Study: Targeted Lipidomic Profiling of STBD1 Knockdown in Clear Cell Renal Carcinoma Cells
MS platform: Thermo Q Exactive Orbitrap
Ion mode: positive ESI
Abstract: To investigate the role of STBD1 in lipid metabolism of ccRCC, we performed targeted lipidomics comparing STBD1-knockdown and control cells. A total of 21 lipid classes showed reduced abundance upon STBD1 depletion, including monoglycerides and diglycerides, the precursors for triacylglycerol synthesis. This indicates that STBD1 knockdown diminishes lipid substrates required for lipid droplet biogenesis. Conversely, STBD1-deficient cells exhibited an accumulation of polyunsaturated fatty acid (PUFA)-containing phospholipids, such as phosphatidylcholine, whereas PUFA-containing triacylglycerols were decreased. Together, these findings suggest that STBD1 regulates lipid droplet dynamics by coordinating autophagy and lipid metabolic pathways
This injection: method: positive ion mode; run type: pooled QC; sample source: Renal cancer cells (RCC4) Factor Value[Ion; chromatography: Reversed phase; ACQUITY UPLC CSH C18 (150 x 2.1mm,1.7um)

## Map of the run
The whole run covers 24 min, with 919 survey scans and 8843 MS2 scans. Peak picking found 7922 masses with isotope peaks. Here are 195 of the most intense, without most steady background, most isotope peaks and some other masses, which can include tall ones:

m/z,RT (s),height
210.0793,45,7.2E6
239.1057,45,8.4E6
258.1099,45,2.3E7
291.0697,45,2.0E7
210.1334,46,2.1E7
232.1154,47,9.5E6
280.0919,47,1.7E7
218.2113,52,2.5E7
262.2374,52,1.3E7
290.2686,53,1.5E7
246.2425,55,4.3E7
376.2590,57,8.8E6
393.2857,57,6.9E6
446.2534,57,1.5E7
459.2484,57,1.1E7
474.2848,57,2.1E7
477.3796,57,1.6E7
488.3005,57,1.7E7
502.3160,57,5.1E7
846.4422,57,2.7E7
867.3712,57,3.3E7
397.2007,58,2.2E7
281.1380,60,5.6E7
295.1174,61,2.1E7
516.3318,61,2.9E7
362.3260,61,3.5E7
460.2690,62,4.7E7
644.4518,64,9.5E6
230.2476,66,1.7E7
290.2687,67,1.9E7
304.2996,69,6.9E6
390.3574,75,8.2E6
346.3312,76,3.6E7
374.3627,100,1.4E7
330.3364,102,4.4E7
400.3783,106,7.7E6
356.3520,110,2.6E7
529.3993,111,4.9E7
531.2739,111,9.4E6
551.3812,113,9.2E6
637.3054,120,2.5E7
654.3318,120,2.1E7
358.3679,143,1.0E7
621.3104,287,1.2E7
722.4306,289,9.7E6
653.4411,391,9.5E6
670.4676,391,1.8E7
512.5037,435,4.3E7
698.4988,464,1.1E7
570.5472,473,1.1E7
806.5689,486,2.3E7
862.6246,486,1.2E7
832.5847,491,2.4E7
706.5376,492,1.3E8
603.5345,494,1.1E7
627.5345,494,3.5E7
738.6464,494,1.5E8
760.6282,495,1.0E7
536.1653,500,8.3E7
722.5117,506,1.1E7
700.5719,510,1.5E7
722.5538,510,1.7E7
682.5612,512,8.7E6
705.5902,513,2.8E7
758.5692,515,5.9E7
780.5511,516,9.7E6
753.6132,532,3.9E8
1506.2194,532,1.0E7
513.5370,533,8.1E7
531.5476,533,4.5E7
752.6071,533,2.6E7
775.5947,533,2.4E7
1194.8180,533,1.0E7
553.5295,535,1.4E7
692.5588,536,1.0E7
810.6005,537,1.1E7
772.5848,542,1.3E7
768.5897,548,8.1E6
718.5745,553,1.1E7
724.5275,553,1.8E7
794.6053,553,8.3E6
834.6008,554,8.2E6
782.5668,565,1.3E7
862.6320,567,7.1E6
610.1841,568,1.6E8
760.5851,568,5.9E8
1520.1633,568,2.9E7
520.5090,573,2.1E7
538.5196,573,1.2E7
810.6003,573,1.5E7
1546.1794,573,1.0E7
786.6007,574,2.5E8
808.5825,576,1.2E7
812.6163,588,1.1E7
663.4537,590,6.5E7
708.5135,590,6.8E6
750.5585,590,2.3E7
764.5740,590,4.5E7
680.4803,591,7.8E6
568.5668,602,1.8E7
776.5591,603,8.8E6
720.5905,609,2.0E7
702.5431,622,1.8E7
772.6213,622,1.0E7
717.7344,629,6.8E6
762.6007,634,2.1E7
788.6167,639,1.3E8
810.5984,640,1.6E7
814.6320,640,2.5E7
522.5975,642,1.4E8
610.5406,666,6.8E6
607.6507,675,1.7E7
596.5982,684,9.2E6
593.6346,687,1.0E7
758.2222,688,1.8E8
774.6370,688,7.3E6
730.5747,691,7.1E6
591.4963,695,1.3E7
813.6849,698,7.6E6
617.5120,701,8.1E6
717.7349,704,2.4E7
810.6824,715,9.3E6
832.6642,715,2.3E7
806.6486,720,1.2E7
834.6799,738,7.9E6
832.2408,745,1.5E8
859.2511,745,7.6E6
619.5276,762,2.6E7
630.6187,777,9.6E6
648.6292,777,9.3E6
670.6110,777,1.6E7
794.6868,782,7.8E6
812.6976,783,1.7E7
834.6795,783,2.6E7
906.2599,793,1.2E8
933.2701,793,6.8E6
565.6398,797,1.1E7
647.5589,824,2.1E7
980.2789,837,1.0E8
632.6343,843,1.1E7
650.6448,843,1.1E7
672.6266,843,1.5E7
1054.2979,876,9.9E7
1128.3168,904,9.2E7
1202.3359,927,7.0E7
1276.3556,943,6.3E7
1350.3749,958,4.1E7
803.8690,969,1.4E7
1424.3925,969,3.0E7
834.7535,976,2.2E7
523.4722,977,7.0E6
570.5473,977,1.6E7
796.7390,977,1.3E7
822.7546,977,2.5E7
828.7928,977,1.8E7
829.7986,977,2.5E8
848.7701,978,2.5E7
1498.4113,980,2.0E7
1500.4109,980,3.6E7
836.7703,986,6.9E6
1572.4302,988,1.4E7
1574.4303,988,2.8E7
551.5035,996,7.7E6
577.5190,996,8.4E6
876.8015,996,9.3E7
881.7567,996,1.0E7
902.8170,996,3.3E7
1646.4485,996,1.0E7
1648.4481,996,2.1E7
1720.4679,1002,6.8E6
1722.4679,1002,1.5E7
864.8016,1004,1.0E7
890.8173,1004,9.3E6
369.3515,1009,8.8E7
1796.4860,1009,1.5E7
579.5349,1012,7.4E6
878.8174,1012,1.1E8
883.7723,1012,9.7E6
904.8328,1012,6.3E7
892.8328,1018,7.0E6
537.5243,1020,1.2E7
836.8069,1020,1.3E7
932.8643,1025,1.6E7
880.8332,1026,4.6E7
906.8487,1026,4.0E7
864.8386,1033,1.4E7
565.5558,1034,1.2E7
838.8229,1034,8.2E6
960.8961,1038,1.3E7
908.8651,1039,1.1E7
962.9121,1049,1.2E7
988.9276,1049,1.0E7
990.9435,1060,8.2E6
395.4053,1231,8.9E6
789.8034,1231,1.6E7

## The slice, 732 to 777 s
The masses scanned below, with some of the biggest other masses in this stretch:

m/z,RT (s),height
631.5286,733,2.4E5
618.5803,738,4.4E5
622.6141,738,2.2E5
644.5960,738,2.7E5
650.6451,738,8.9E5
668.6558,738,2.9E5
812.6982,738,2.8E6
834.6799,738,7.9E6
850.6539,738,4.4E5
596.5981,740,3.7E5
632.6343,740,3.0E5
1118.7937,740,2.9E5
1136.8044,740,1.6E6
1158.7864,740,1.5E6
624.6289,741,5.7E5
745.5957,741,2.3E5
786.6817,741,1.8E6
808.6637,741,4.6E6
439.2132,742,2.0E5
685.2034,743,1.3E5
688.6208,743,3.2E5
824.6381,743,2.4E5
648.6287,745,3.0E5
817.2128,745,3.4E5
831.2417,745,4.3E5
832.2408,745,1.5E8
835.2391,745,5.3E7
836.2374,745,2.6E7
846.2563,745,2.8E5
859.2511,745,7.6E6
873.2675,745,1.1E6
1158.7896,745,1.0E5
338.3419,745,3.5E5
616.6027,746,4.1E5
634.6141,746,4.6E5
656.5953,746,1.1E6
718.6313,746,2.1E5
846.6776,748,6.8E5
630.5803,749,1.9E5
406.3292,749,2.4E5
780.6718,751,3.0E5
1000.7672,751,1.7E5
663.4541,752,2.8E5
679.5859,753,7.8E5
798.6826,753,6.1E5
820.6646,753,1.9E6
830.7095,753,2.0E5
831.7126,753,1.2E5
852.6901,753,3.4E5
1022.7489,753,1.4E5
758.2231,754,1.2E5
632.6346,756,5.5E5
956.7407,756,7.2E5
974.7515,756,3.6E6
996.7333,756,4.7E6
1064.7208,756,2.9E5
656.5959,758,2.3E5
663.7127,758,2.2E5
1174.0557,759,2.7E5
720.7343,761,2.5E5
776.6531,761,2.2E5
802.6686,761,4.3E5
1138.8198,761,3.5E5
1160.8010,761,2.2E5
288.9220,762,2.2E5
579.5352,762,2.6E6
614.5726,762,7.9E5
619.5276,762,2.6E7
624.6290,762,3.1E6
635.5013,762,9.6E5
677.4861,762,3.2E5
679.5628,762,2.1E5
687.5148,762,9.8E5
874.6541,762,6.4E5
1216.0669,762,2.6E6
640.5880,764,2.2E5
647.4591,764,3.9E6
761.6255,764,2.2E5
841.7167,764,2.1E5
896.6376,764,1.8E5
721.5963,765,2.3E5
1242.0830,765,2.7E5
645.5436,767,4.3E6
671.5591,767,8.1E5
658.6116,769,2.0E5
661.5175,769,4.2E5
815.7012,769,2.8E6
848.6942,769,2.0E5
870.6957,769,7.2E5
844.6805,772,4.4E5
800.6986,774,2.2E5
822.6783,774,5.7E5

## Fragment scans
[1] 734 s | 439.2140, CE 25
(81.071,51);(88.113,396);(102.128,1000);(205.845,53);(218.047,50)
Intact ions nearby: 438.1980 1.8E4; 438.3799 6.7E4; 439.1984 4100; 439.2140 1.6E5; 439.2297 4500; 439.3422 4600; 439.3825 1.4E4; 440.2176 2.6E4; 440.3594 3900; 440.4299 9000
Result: Low-mass fragments fit 102.128 C6H16N+, 88.113 C5H14N+, 81.071 C6H9+. No formula scored well. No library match.

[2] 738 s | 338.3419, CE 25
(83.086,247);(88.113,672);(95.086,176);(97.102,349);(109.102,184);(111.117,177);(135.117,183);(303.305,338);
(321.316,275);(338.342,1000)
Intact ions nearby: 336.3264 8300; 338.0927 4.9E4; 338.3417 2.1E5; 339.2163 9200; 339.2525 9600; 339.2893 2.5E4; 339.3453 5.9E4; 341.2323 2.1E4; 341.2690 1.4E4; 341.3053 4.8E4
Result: Probably FA 22:1 amide, C22H43NO, as [M+H]+. Confidence 0.82.
Peak formulas, by exact mass: 83.086 C6H11+ | 88.113 C5H14N+ | 95.086 C7H11+ | 97.102 C7H13+ | 109.102 C8H13+ | 111.117 C8H15+ | 135.117 C10H15+ | 321.316 C22H41O+ (NH3 lost) | 338.342 C22H44NO+ precursor

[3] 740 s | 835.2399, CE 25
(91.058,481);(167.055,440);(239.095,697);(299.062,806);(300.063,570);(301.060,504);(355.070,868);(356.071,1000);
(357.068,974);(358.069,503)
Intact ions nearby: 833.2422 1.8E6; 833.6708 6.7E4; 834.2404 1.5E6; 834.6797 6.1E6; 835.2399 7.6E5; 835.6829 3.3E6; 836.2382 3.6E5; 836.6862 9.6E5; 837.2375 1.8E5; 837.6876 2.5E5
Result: No formula scored well. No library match. The spectrum may be mixed.

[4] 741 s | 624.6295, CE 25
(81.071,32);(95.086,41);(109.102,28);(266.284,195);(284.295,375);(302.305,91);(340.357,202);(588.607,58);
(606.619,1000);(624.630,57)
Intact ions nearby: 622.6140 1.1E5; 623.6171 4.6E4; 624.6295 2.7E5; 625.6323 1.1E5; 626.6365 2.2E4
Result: The ion is C40H82NO3+.

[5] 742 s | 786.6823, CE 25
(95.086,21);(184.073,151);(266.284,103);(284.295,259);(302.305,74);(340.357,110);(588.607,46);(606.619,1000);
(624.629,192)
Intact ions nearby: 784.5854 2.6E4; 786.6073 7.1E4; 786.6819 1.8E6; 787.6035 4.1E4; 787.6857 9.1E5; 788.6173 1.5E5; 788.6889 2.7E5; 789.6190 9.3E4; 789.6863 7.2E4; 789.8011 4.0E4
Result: The ion is C46H92NO8+.

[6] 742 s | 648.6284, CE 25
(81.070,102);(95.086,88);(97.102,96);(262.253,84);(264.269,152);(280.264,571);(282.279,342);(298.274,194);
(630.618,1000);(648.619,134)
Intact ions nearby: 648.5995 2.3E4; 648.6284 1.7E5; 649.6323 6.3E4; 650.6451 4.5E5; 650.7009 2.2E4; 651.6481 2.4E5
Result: The ion is C42H82NO3+.

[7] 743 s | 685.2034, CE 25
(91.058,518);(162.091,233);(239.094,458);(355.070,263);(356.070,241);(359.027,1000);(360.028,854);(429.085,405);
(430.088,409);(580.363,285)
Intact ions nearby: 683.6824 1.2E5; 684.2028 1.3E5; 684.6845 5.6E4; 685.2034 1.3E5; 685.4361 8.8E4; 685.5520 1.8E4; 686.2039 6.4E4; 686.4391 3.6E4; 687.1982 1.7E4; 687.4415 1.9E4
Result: Likely siloxane background ion. This scan alone may not settle the call. Confidence 0.93.

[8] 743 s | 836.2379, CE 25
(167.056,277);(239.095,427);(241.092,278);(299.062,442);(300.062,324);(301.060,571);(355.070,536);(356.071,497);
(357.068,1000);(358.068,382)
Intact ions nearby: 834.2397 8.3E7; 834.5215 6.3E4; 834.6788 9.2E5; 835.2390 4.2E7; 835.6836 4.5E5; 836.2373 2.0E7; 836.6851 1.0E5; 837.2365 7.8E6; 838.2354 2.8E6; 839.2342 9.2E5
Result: No formula scored well. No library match.

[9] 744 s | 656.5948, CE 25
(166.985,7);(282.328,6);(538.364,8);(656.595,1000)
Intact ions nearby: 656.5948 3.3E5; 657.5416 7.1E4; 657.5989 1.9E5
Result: The ion is C41H79NNaO3+. This ion alone may not settle the call.

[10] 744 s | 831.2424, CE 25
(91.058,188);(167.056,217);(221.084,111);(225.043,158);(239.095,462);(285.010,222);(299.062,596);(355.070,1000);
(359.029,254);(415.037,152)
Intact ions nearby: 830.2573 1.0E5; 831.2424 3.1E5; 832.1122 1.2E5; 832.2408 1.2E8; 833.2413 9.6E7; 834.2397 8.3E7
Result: Likely siloxane background ion. Confidence 0.95.

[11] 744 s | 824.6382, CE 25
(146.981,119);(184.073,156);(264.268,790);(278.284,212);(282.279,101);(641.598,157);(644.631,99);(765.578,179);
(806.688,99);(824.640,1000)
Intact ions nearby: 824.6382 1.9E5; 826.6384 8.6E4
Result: Appears at about the same time as scan 5, and the two masses fit one molecule, C46H91NO8, as [M+H]+ there and [M+K]+ here. That would make the ion C46H91KNO8+.

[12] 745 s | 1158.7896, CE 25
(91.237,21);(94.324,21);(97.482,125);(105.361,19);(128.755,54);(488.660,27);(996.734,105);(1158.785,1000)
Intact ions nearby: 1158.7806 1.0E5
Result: Ion formula probably C60H113NNaO18+. This scan alone may not settle the call.

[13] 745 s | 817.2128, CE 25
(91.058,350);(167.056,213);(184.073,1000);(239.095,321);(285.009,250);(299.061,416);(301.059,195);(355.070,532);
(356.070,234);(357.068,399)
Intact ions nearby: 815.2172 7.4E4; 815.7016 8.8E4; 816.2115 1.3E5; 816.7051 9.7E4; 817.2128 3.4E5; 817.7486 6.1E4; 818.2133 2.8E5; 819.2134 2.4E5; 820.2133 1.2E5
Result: Likely siloxane background ion. Confidence 0.95.

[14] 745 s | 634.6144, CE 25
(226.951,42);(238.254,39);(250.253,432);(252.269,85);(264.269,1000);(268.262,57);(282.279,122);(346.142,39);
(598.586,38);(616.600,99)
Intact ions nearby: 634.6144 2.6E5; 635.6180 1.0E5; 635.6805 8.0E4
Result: Level 3: Cer 41:2;O2 | C41H79NO3 | [M+H]+.

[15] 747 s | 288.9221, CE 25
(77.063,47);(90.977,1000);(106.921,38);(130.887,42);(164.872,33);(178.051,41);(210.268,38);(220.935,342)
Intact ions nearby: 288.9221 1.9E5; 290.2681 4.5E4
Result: Likely inorganic or metal-containing ion. Confidence 0.65.

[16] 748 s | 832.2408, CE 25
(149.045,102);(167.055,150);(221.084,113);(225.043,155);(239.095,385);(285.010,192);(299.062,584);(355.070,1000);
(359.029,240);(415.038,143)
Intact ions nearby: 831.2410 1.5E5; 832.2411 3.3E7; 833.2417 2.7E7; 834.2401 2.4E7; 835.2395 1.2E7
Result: Likely siloxane background ion. Confidence 0.95.

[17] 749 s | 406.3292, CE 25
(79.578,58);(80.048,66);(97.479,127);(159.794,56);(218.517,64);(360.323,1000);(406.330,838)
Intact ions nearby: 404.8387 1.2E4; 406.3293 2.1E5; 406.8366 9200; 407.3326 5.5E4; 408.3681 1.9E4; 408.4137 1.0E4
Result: Ion formula probably C23H45NNaO3+. This scan alone may not settle the call.

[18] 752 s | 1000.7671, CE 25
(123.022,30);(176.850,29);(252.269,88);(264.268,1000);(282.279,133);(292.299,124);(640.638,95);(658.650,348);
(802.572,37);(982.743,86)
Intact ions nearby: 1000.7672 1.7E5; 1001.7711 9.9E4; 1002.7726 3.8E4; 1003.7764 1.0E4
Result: The ion is C56H106NO13+.

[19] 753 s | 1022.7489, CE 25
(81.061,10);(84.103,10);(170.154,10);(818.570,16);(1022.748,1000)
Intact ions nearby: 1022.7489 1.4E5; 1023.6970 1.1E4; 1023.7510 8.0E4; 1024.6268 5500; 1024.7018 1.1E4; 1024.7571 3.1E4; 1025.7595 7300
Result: The ion is C56H105NNaO13+. This ion alone may not settle the call.

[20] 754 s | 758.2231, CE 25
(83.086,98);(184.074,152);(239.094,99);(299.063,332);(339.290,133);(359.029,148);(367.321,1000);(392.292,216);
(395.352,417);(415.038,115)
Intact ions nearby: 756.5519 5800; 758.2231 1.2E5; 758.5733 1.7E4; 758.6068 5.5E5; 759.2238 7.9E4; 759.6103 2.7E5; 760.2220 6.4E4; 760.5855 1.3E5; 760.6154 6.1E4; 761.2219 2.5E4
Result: Likely siloxane background ion. This scan alone may not settle the call. Confidence 0.93. The spectrum may be mixed.

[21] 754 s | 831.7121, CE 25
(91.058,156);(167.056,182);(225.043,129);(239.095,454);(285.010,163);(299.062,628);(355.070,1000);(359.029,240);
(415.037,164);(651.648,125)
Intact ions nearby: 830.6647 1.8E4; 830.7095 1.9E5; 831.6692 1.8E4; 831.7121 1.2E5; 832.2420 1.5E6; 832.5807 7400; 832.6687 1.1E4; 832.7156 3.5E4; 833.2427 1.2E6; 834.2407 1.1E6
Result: The ion is C48H96NO9+. What was isolated is the M+1 isotope of that ion.

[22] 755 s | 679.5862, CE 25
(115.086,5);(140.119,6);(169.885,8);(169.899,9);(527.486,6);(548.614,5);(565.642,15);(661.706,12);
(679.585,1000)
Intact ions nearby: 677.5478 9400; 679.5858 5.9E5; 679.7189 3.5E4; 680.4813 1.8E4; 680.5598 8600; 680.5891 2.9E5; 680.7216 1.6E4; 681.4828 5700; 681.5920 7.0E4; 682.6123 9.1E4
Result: Likely inorganic or metal-containing ion. Confidence 0.80.

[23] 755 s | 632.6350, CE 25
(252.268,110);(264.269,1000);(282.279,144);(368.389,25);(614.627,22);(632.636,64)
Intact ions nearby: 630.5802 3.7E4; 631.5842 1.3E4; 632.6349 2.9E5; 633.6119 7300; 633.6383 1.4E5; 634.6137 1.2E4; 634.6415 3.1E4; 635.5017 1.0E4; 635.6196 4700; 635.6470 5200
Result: The ion is C42H82NO2+.

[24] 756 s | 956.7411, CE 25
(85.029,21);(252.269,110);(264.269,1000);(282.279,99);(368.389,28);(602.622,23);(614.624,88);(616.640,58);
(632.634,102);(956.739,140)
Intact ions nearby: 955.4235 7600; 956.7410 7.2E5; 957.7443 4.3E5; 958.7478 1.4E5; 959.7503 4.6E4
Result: The ion is C54H102NO12+.

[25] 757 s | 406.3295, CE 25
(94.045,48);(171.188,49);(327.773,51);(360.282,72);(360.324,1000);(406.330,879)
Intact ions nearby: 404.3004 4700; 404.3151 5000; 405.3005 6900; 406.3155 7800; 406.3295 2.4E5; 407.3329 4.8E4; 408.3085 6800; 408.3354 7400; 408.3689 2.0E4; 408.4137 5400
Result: Ion formula probably C23H45NNaO3+.

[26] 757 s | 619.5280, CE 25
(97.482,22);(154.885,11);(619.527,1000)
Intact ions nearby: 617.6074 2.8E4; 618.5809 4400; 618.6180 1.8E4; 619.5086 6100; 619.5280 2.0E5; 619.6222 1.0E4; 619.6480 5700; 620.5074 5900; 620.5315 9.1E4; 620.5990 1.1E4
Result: The ion is C37H72NaO5+. This scan alone may not settle the call.

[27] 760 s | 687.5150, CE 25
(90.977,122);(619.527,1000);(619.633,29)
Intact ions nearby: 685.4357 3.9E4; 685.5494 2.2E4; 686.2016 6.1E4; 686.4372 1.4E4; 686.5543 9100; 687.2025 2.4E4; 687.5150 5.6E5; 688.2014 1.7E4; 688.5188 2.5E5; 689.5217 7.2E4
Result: Formula candidates: C37H71N2O9+ 0.12. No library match.

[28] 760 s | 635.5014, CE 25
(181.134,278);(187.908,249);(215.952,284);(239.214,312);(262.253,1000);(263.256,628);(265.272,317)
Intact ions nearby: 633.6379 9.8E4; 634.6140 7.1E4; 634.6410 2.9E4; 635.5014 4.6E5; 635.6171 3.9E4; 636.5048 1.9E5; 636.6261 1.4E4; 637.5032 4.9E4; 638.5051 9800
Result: Elutes with scan 26, and the two masses fit one molecule, C37H72O5, as [M+Na]+ there and [M+K]+ here. The ion is then C37H72KO5+.

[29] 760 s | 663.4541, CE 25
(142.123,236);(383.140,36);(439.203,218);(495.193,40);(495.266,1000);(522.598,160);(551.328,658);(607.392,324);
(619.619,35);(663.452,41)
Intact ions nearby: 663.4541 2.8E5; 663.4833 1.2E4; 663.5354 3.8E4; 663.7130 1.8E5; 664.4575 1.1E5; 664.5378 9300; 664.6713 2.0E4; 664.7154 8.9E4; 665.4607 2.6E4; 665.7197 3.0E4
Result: [M+H]+ of C42H63O4P, probably Tris(2,4-di-tert-butylphenyl)phosphate, CC(C)(C)c1ccc(OP(=O)(Oc2ccc(C(C)(C)C)cc2C(C)(C)C)Oc2ccc(C(C)(C)C)cc2C(C)(C)C)c(C(C)(C)C)c1.

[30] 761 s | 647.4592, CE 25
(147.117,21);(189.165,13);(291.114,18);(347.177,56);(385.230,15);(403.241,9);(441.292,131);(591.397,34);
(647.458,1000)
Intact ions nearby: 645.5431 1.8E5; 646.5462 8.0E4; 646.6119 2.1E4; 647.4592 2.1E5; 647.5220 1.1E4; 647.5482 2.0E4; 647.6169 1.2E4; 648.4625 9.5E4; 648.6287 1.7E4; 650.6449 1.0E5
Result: The ion is C42H64O3P+.

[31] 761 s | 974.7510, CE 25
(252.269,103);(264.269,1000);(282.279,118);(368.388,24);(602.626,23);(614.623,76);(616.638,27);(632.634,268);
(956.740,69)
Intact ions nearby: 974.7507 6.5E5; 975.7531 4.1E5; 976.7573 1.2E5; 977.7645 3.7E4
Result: The ion is C54H104NO13+.

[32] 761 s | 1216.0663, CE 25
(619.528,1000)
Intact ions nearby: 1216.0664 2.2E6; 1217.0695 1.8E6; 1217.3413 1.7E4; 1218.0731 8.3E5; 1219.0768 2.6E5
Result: Comes out with scan 26, and the two masses fit one molecule, C37H72O5, as [M+Na]+ there and [2M+Na]+ here. So this ion is probably C74H144NaO10+.

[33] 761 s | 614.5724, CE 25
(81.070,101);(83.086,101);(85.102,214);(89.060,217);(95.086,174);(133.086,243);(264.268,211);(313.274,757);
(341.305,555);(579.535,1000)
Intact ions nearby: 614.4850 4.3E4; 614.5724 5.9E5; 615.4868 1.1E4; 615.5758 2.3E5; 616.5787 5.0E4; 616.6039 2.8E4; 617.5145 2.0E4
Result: Comes out with scan 26, and together they fit one molecule, C37H72O5, as [M+Na]+ there and [M+NH4]+ here. diacylglycerol; DG 16:0_18:0; C37H72O5; [M+NH4]+. Branching and the place of the chain on the backbone are not determined.
Peak formulas, by exact mass: 81.070 C6H9+ | 83.086 C6H11+ | 85.102 C6H13+ | 95.086 C7H11+

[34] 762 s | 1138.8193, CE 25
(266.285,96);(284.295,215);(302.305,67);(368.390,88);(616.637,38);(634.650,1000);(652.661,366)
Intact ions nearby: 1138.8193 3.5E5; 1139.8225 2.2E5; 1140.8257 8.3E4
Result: The ion is C60H116NO18+.

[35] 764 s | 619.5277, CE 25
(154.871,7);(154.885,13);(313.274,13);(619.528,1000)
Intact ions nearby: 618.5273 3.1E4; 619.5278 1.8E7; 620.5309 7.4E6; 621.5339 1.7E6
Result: Appears at about the same time as scan 33, and the two masses fit one molecule, C37H72O5, as [M+NH4]+ there and [M+Na]+ here. That would make the ion C37H72NaO5+.

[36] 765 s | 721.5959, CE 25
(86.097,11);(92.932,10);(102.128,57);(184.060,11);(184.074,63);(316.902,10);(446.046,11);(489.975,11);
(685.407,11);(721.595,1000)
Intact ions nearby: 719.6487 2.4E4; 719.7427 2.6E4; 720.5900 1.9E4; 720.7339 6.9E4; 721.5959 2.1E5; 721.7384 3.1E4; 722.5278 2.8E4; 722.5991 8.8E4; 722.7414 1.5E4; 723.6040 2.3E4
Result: Low-mass fragments fit 102.128 C6H16N+, 86.097 C5H12N+. No formula scored well. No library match.

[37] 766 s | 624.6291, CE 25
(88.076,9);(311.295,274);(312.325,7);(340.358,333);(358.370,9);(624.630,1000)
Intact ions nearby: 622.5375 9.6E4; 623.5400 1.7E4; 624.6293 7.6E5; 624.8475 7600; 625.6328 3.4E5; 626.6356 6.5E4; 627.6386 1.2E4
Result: The ion is C40H82NO3+.

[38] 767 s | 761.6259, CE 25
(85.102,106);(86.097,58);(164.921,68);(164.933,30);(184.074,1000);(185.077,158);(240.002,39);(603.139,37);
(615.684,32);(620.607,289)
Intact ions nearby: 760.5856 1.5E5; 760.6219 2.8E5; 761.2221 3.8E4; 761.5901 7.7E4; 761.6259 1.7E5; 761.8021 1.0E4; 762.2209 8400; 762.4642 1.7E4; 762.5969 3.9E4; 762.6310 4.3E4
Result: The ion is C43H87NO7P+. Confidence 0.98. Class: Glycerophospholipids. What was isolated is the M+1 isotope of that ion.

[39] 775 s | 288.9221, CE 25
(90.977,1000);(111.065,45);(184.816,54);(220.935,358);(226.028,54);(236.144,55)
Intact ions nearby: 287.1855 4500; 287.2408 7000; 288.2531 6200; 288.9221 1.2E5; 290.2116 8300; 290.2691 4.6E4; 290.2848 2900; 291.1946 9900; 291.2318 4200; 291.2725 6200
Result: Likely inorganic or metal-containing ion. Confidence 0.65.

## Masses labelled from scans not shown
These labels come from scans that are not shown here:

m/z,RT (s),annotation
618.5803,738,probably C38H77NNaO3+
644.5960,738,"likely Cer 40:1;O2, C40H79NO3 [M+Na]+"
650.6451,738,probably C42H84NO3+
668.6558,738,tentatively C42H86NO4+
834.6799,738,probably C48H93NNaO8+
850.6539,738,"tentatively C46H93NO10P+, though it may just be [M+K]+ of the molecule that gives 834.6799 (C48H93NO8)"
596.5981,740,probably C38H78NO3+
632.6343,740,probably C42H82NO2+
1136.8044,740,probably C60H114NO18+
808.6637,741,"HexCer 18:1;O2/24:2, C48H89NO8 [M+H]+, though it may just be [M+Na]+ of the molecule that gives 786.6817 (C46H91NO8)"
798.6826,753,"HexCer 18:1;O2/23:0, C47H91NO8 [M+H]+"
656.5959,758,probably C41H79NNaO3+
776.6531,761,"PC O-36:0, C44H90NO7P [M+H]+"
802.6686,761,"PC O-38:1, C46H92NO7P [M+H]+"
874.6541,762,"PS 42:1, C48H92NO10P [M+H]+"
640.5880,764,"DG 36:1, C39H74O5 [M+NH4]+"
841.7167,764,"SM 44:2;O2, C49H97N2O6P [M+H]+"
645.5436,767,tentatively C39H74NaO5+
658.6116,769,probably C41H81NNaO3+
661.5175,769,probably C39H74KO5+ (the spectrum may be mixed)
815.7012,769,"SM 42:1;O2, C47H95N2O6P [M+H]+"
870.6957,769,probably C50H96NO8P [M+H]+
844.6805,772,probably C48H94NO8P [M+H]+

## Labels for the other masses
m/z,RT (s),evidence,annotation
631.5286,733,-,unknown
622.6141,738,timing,probably [M+H]+ of the molecule that gives 644.5960 (likely Cer 40:1;O2)
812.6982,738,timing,probably [M+H]+ of the molecule that gives 834.6799 (C48H93NO8)
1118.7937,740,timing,probably [M+H-H2O]+ of the molecule that gives 1136.8044 (C60H113NO18)
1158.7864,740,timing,probably [M+Na]+ of the molecule that gives 1136.8044 (C60H113NO18)
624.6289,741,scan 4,probably C40H82NO3+
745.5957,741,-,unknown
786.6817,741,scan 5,"probably C46H92NO8+, which with 824.6381 fits [M+H]+ of C46H91NO8"
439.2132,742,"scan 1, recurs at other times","unknown (perhaps background, or a peak's tail)"
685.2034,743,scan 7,probably a siloxane background ion
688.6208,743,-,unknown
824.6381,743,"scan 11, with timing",probably [M+K]+ of the molecule that gives 786.6817 (C46H91NO8)
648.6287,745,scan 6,probably C42H82NO3+
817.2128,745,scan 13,probably a siloxane background ion
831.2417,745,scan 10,probably a siloxane background ion
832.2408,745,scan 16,probably a siloxane background ion
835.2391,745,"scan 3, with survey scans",probably an isotope peak of 832.2408
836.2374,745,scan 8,unknown
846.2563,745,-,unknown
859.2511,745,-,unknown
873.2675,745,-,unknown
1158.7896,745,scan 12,tentatively C60H113NNaO18+
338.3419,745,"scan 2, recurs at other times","likely FA 22:1 amide, C22H43NO [M+H]+, usually a lab contaminant (perhaps background, or a peak's tail)"
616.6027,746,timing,probably [M+H-H2O]+ of the molecule that gives 634.6141 (Cer 41:2;O2)
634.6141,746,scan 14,"Cer 41:2;O2, C41H79NO3 [M+H]+"
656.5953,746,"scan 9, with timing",probably [M+Na]+ of the molecule that gives 634.6141 (Cer 41:2;O2)
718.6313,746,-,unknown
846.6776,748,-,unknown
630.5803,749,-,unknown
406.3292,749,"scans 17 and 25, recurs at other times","tentatively C23H45NNaO3+ (perhaps background, or a peak's tail)"
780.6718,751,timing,probably [M+H-H2O]+ of the molecule that gives 798.6826 (HexCer 18:1;O2/23:0)
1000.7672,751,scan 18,probably C56H106NO13+
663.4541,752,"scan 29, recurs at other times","likely Tris(2,4-di-tert-butylphenyl)phosphate, C42H63O4P [M+H]+, usually a lab contaminant (perhaps background, or a peak's tail)"
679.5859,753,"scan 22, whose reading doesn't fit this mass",unknown
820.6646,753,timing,probably [M+Na]+ of the molecule that gives 798.6826 (HexCer 18:1;O2/23:0)
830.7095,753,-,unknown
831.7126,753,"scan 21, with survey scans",probably an isotope peak of 830.7095
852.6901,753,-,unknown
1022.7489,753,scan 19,probably C56H105NNaO13+
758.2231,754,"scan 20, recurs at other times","probably a siloxane background ion (perhaps background, or a peak's tail)"
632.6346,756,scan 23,probably C42H82NO2+
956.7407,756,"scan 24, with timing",probably [M+H-H2O]+ of the molecule that gives 974.7515 (C54H103NO13)
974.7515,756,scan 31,"probably C54H104NO13+, which with 996.7333 and 956.7407 fits [M+H]+ of C54H103NO13"
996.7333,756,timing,probably [M+Na]+ of the molecule that gives 974.7515 (C54H103NO13)
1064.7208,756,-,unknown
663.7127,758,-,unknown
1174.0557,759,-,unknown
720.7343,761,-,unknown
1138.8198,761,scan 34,probably C60H116NO18+
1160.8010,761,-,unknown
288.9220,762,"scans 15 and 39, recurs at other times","probably an inorganic or metal-containing ion (perhaps background, or a peak's tail)"
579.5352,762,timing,probably [M+H-H2O]+ of the molecule that gives 614.5726 (DG 16:0_18:0)
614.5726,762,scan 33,"DG 16:0_18:0, C37H72O5 [M+NH4]+"
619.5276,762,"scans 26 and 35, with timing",probably [M+Na]+ of the molecule that gives 614.5726 (DG 16:0_18:0)
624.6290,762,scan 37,probably C40H82NO3+
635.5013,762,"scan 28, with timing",probably [M+K]+ of the molecule that gives 614.5726 (DG 16:0_18:0)
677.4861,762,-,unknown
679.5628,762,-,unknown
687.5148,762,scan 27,unknown
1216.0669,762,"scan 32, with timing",probably [2M+Na]+ of the molecule that gives 614.5726 (DG 16:0_18:0)
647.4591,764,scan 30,probably C42H64O3P+
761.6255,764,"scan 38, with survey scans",probably an isotope peak of 760.6216
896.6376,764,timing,probably [M+Na]+ of the molecule that gives 874.6541 (PS 42:1)
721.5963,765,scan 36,unknown
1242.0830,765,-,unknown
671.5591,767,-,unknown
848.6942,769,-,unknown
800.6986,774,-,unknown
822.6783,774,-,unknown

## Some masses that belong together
- At 738 s, 2 masses probably come from one molecule, likely Cer 40:1;O2 (C40H79NO3): 644.5960 [M+Na]+ and 622.6141 [M+H]+.
- At 738 s, 2 masses probably come from one molecule, C48H93NO8: 834.6799 [M+Na]+ and 812.6982 [M+H]+.
- At 740 s, 3 masses probably come from one molecule, C60H113NO18: 1136.8044 [M+H]+, 1158.7864 [M+Na]+ and 1118.7937 [M+H-H2O]+.
- At 741 s, 2 masses probably come from one molecule, C46H91NO8: 786.6817 [M+H]+ and 824.6381 [M+K]+.
- At 746 s, 3 masses probably come from one molecule, Cer 41:2;O2 (C41H79NO3): 634.6141 [M+H]+, 656.5953 [M+Na]+ and 616.6027 [M+H-H2O]+.
- At 753 s, 3 masses probably come from one molecule, HexCer 18:1;O2/23:0 (C47H91NO8): 798.6826 [M+H]+, 820.6646 [M+Na]+ and 780.6718 [M+H-H2O]+.
- At 756 s, 3 masses probably come from one molecule, C54H103NO13: 974.7515 [M+H]+, 996.7333 [M+Na]+ and 956.7407 [M+H-H2O]+.
- At 762 s, 5 masses probably come from one molecule, DG 16:0_18:0 (C37H72O5): 614.5726 [M+NH4]+, 619.5276 [M+Na]+, 635.5013 [M+K]+, 579.5352 [M+H-H2O]+ and 1216.0669 [2M+Na]+.
- At 762 s, 2 masses probably come from one molecule, PS 42:1 (C48H92NO10P): 874.6541 [M+H]+ and 896.6376 [M+Na]+.